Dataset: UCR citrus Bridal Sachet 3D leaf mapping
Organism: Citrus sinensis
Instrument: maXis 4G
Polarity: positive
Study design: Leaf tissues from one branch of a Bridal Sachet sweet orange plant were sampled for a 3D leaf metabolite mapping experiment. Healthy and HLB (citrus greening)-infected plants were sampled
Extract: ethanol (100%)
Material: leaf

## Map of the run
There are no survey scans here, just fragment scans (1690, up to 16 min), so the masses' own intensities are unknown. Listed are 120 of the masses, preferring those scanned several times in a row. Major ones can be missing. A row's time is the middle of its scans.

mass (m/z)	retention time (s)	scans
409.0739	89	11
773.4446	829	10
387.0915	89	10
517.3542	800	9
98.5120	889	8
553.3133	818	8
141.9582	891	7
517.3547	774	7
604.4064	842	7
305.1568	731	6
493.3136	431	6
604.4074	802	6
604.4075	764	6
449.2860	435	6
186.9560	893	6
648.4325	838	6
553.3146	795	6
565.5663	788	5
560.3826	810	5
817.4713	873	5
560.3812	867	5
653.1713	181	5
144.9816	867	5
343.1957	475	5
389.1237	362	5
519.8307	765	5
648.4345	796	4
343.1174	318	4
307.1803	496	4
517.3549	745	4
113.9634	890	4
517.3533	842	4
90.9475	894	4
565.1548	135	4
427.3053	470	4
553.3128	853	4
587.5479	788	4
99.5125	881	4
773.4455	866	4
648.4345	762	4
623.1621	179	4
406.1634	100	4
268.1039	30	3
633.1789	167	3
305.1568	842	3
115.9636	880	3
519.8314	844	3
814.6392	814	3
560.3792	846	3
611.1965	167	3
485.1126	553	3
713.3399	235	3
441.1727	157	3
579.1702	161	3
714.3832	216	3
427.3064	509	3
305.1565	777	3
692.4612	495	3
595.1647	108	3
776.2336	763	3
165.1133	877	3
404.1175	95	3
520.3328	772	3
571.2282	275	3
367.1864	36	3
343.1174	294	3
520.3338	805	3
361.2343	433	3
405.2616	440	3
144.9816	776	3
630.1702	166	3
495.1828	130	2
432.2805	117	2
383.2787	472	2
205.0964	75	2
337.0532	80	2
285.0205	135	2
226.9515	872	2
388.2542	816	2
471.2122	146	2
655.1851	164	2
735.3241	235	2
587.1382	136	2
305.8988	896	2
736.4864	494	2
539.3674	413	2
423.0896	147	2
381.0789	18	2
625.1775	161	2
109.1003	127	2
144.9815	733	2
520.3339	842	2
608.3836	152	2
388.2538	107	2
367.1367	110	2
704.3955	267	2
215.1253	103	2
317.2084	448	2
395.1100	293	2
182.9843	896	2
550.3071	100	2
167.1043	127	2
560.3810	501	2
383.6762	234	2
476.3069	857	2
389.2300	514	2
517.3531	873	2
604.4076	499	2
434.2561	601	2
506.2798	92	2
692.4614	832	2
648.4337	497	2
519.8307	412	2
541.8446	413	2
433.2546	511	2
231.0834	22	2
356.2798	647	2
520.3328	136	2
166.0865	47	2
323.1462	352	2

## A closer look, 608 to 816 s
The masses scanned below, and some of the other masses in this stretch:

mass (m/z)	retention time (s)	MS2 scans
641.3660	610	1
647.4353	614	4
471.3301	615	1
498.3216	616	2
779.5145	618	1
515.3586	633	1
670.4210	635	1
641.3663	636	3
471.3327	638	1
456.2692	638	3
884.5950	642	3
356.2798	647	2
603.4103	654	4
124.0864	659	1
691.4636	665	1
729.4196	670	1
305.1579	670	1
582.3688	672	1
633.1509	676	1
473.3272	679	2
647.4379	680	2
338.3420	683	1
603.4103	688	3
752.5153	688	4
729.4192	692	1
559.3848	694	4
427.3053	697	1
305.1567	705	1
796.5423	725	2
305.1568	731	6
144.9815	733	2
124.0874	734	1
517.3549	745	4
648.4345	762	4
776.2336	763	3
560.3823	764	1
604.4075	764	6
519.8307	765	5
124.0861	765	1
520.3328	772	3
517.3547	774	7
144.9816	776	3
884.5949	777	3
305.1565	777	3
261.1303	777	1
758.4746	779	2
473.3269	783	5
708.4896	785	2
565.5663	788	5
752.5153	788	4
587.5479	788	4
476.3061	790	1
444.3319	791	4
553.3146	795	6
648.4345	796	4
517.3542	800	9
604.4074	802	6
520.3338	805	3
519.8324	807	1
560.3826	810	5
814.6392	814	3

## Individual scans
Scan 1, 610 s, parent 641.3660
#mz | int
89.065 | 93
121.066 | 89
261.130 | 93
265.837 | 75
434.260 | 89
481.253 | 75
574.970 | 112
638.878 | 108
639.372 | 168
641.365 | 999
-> The ion is C32H58KO10+. Another ion of the same compound would help confirm this.

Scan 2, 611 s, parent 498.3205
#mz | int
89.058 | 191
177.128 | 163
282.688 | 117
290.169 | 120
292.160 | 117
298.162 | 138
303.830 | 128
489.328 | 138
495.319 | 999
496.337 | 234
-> Low-mass fragments fit 89.058 C4H9O2+. No confident formula. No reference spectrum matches.

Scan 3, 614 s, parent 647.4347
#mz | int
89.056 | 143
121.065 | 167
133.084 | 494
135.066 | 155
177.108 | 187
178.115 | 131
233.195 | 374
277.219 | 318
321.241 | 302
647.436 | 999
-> Tentative composition C34H63O11+.

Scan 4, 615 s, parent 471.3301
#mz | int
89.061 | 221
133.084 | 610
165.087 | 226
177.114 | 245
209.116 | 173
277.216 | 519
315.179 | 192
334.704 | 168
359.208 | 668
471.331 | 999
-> Tentative composition C26H47O7+. This scan alone may not settle the call.

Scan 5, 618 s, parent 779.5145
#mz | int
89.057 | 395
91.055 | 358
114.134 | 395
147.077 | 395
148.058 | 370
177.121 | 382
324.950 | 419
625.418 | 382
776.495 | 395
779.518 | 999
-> Tentative composition C40H75O14+. Another ion of the same compound would help confirm this. Some main peaks are unassigned, so the spectrum may be mixed.

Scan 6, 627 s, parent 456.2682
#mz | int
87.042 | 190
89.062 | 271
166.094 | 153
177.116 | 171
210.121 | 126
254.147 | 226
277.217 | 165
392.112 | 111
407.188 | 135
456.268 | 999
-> Low-mass fragments fit 87.042 C4H7O2+. No confident formula. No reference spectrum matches.

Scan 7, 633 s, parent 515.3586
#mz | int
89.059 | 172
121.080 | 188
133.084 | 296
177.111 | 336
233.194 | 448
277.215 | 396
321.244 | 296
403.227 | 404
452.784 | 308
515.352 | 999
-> Tentative composition C28H51O8+.

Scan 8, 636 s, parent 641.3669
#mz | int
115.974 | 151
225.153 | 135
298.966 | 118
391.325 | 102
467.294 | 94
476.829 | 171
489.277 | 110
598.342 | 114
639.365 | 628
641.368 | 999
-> Tentative composition C32H58KO10+. Another ion of the same compound would help confirm this.

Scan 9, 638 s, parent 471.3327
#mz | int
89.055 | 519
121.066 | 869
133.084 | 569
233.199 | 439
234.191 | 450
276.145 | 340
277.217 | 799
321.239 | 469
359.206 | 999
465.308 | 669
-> Tentative composition C26H47O7+. This scan alone may not settle the call. Some main peaks are unassigned, so the spectrum may be mixed.

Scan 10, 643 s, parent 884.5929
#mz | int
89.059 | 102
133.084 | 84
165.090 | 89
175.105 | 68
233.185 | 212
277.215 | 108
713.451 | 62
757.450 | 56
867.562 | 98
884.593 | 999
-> Neutral losses: NH3 to 867.562. Low-mass fragments fit 89.059 C4H9O2+. No confident formula. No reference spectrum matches.

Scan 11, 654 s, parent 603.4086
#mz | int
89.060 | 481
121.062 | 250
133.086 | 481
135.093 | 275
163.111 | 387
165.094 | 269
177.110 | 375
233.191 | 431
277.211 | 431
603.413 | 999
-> Tentative composition C32H59O10+. Some main peaks are unassigned, so the spectrum may be mixed.

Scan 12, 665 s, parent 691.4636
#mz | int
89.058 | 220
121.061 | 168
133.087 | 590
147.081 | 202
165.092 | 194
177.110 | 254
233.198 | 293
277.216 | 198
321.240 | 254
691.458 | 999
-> Tentative composition C36H67O12+.
Annotated peaks: 89.058 C4H9O2+; 133.087 C6H13O3+; 147.081 C10H11O+; 165.092 C10H13O2+; 277.216 C18H29O2+; 321.240 C20H33O3+; 691.458 C36H67O12+ precursor
Possible structures for C36H66O12 [M+H]+ (probability): 21% Octoxynol-11, CC(C)(C)CC(C)(C)c1ccc(OCCOCCOCCOCCOCCOCCOCCOCCOCCOCCOCCO)cc1; 19% CCCCCCCCc1ccc(OCCOCCOCCOCCOCCOCCOCCOCCOCCOCCOCCO)cc1; 60% not listed

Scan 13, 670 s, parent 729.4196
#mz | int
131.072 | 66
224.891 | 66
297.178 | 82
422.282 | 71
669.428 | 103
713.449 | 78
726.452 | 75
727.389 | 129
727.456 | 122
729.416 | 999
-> Tentative composition C36H66KO12+. Another ion of the same compound would help confirm this.

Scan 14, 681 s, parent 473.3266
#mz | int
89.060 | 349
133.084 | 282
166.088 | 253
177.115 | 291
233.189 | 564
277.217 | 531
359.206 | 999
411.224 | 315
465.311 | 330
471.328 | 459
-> Tentative composition C26H47O7+. What was isolated is the M+2 isotope of that ion.

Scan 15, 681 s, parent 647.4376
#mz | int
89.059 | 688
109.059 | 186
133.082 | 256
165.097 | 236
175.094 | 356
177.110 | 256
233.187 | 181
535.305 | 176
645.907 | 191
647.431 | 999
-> Tentative composition C34H63O11+. This scan alone may not settle the call. Some main peaks are unassigned, so the spectrum may be mixed.

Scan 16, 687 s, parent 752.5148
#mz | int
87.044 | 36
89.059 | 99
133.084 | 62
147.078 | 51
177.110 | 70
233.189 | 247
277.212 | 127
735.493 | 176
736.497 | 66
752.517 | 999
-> Likely formula C38H70O13 ([M+NH4]+, ion C38H74NO13+).
Annotated peaks: 87.044 C4H7O2+; 89.059 C4H9O2+; 133.084 C6H13O3+; 735.493 C38H71O13+; 752.517 C38H74NO13+ precursor
Possible structures for C38H70O13 [M+NH4]+ (probability): 14% CC(C)(C)CC(C)(C)c1ccc(OCCOCCOCCOCCOCCOCCOCCOCCOCCOCCOCCOCCO)cc1; 14% CCCCCCCCc1ccc(OCCOCCOCCOCCOCCOCCOCCOCCOCCOCCOCCOCCO)cc1; 72% not listed

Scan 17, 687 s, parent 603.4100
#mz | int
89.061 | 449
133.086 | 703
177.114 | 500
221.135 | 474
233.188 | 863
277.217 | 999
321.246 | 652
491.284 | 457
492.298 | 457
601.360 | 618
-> Tentative composition C32H59O10+.

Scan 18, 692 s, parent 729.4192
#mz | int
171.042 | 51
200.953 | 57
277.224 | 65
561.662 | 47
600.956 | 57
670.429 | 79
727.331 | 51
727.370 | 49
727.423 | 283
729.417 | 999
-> The ion is C36H66KO12+. Another ion of the same compound would help confirm this.

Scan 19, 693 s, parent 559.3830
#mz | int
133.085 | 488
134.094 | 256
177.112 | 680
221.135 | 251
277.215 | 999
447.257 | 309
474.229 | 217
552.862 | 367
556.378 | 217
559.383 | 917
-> Tentative composition C30H55O9+. This scan alone may not settle the call.

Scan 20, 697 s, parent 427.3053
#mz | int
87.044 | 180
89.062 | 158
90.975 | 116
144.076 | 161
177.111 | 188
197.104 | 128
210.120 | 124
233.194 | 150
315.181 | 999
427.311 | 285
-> The ion is C24H43O6+. Another ion of the same compound would help confirm this.
Annotated peaks: 87.044 C4H7O2+; 315.181 C16H27O6+

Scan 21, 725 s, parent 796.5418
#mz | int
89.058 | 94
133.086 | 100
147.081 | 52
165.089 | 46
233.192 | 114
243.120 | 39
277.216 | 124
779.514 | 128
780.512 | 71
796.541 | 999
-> The ion is C40H78NO14+.
Annotated peaks: 133.086 C6H13O3+; 147.081 C10H11O+; 165.089 C10H13O2+; 243.120 C12H19O5+; 277.216 C18H29O2+; 779.514 C40H75O14+; 780.512 C39H74NO14+

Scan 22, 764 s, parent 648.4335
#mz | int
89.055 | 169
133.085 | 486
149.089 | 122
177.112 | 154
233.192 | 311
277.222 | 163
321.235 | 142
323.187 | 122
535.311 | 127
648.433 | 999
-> Tentative composition C34H63O11+. What was isolated is the M+1 isotope of that ion.

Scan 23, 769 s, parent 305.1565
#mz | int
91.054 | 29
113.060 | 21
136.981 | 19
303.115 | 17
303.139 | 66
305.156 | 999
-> Low-mass fragments fit 91.054 C7H7+. Candidate ion formulas, none certain: C18H25O2S+, score 0.21. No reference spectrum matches.

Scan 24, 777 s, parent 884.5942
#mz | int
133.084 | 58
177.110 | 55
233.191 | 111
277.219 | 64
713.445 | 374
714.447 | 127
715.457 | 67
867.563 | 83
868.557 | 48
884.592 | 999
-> Neutral losses: NH3 to 867.563. No confident formula. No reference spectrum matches.

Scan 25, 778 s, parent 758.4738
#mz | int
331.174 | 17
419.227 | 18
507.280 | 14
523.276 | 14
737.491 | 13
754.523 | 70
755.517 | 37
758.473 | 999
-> The ion is C32H72NO18+. Another ion of the same compound would help confirm this.

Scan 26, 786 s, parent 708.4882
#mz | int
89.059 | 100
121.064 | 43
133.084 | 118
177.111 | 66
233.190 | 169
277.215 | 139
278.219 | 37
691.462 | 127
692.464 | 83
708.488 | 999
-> [M+NH4]+ of C36H66O12; best candidate, uncertain: Octoxynol-11, CC(C)(C)CC(C)(C)c1ccc(OCCOCCOCCOCCOCCOCCOCCOCCOCCOCCOCCO)cc1.
Annotated peaks: 89.059 C4H9O2+; 121.064 C8H9O+; 133.084 C6H13O3+; 277.215 C18H29O2+; 691.462 C36H67O12+; 708.488 C36H70NO12+ precursor
Possible structures for C36H66O12 [M+NH4]+ (probability): 51% Octoxynol-11, CC(C)(C)CC(C)(C)c1ccc(OCCOCCOCCOCCOCCOCCOCCOCCOCCOCCOCCO)cc1; 11% CCCCCCCCc1ccc(OCCOCCOCCOCCOCCOCCOCCOCCOCCOCCOCCO)cc1; 38% not listed

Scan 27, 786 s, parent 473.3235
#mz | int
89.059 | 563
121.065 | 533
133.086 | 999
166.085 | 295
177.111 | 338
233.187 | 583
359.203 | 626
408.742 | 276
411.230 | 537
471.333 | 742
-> Low-mass fragments fit 89.059 C4H9O2+. No confident formula. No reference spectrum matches.

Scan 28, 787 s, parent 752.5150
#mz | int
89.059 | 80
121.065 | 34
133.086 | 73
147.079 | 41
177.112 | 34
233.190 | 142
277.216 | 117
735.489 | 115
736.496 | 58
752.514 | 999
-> [M+NH4]+ of C38H70O13; a weak lead is CC(C)(C)CC(C)(C)c1ccc(OCCOCCOCCOCCOCCOCCOCCOCCOCCOCCOCCOCCO)cc1 or something close to it.
Annotated peaks: 89.059 C4H9O2+; 121.065 C8H9O+; 133.086 C6H13O3+; 147.079 C10H11O+; 277.216 C18H29O2+; 735.489 C38H71O13+; 752.514 C38H74NO13+ precursor
Possible structures for C38H70O13 [M+NH4]+ (probability): 47% CC(C)(C)CC(C)(C)c1ccc(OCCOCCOCCOCCOCCOCCOCCOCCOCCOCCOCCOCCO)cc1; 12% CCCCCCCCc1ccc(OCCOCCOCCOCCOCCOCCOCCOCCOCCOCCOCCOCCO)cc1; 41% not listed

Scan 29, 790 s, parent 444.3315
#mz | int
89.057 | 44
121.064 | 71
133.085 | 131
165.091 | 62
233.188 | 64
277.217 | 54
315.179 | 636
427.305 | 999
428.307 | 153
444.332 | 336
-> Likely CC(C)(C)CC(C)(C)c1ccc(OCCOCCOCCOCCOCCO)cc1 (C24H42O6, [M+NH4]+). Class: Benzene and substituted derivatives.
Annotated peaks: 121.064 C8H9O+; 165.091 C10H13O2+; 315.179 C16H27O6+ (*c1ccc(OCCOCCOCCOCCOCCO)cc1); 427.305 C24H43O6+; 444.332 C24H46NO6+ precursor
Possible structures for C24H42O6 [M+NH4]+ (probability): 75% CC(C)(C)CC(C)(C)c1ccc(OCCOCCOCCOCCOCCO)cc1; 5% CCCCCC(C)(C)c1ccc(OCCOCCOCCOCCOCCO)cc1; 20% not listed

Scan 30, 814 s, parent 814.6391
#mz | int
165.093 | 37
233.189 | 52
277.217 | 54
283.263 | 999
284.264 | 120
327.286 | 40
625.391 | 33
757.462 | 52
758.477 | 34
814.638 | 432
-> Likely formula C46H84O10 ([M+NH4]+, ion C46H88NO10+).
Annotated peaks: 277.217 C18H29O2+; 283.263 C18H35O2+; 327.286 C20H39O3+; 814.638 C46H88NO10+ precursor
Possible structures for C46H84O10 [M+NH4]+ (probability): 45% CCCCCCCCCCCCCCCC(=O)OCCOCCOCCOCCOCCOCCOCCOCCOc1ccc(CCCCCCCC)cc1; 55% not listed

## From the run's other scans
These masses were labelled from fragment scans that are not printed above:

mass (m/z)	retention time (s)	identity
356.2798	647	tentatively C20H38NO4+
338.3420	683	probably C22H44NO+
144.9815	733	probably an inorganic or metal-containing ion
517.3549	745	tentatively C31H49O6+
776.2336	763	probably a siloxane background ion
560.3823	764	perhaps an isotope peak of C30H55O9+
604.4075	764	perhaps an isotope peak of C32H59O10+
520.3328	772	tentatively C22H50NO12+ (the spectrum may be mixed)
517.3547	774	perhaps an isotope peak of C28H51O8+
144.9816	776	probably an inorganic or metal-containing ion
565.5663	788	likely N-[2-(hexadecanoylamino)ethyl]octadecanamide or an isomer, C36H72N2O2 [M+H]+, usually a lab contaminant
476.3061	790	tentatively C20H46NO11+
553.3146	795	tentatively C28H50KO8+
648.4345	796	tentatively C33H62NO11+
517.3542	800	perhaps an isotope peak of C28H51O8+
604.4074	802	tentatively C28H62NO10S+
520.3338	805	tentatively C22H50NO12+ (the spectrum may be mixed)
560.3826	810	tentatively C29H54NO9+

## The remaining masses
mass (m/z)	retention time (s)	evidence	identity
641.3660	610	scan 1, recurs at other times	probably C32H58KO10+ (perhaps background, or a peak's tail)
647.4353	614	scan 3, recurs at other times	tentatively C34H63O11+ (perhaps background, or a peak's tail)
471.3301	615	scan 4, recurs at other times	tentatively C26H47O7+ (perhaps background, or a peak's tail)
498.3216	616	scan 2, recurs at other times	unknown (perhaps background, or a peak's tail)
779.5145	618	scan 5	tentatively C40H75O14+ (the spectrum may be mixed)
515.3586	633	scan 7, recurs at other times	tentatively C28H51O8+ (perhaps background, or a peak's tail)
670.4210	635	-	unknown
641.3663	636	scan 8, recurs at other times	tentatively C32H58KO10+ (perhaps background, or a peak's tail)
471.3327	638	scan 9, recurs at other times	tentatively C26H47O7+ (the spectrum may be mixed) (perhaps background, or a peak's tail)
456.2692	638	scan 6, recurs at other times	unknown (perhaps background, or a peak's tail)
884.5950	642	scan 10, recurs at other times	unknown (perhaps background, or a peak's tail)
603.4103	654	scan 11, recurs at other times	tentatively C32H59O10+ (the spectrum may be mixed) (perhaps background, or a peak's tail)
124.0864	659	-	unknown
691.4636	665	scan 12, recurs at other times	tentatively C36H67O12+ (perhaps background, or a peak's tail)
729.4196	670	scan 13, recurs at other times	tentatively C36H66KO12+ (perhaps background, or a peak's tail)
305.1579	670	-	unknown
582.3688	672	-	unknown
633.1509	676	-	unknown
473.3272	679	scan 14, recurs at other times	perhaps an isotope peak of C26H47O7+ (perhaps background, or a peak's tail)
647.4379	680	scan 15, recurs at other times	tentatively C34H63O11+ (the spectrum may be mixed) (perhaps background, or a peak's tail)
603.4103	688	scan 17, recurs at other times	tentatively C32H59O10+ (perhaps background, or a peak's tail)
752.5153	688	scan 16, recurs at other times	probably C38H70O13 [M+NH4]+ (perhaps background, or a peak's tail)
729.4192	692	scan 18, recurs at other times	probably C36H66KO12+ (perhaps background, or a peak's tail)
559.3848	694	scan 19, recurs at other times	tentatively C30H55O9+ (perhaps background, or a peak's tail)
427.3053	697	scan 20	probably C24H43O6+
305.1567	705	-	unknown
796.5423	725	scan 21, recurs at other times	C40H78NO14+ (perhaps background, or a peak's tail)
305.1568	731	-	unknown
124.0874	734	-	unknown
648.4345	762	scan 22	perhaps an isotope peak of C34H63O11+
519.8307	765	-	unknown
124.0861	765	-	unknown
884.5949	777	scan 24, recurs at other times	unknown (perhaps background, or a peak's tail)
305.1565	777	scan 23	unknown
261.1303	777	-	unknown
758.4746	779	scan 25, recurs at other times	probably C32H72NO18+ (perhaps background, or a peak's tail)
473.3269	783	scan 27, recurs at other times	unknown (perhaps background, or a peak's tail)
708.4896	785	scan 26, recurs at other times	tentatively Octoxynol-11, C36H66O12 [M+NH4]+, usually a lab contaminant (perhaps background, or a peak's tail)
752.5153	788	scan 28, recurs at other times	tentatively CC(C)(C)CC(C)(C)c1ccc(OCCOCCOCCOCCOCCOCCOCCOCCOCCOCCOCCOCCO)cc1 or an isomer, C38H70O13 [M+NH4]+, usually a lab contaminant (perhaps background, or a peak's tail)
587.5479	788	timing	probably [M+Na]+ of the molecule that gives 565.5663 (likely N-[2-(hexadecanoylamino)ethyl]octadecanamide or an isomer), usually a lab contaminant
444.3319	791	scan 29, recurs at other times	likely CC(C)(C)CC(C)(C)c1ccc(OCCOCCOCCOCCOCCO)cc1, C24H42O6 [M+NH4]+, usually a lab contaminant (perhaps background, or a peak's tail)
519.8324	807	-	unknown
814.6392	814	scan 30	probably C46H84O10 [M+NH4]+

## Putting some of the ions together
- At 788 s, 2 masses probably come from one molecule, likely N-[2-(hexadecanoylamino)ethyl]octadecanamide or an isomer (C36H72N2O2), usually a lab contaminant: 565.5663 [M+H]+ and 587.5479 [M+Na]+.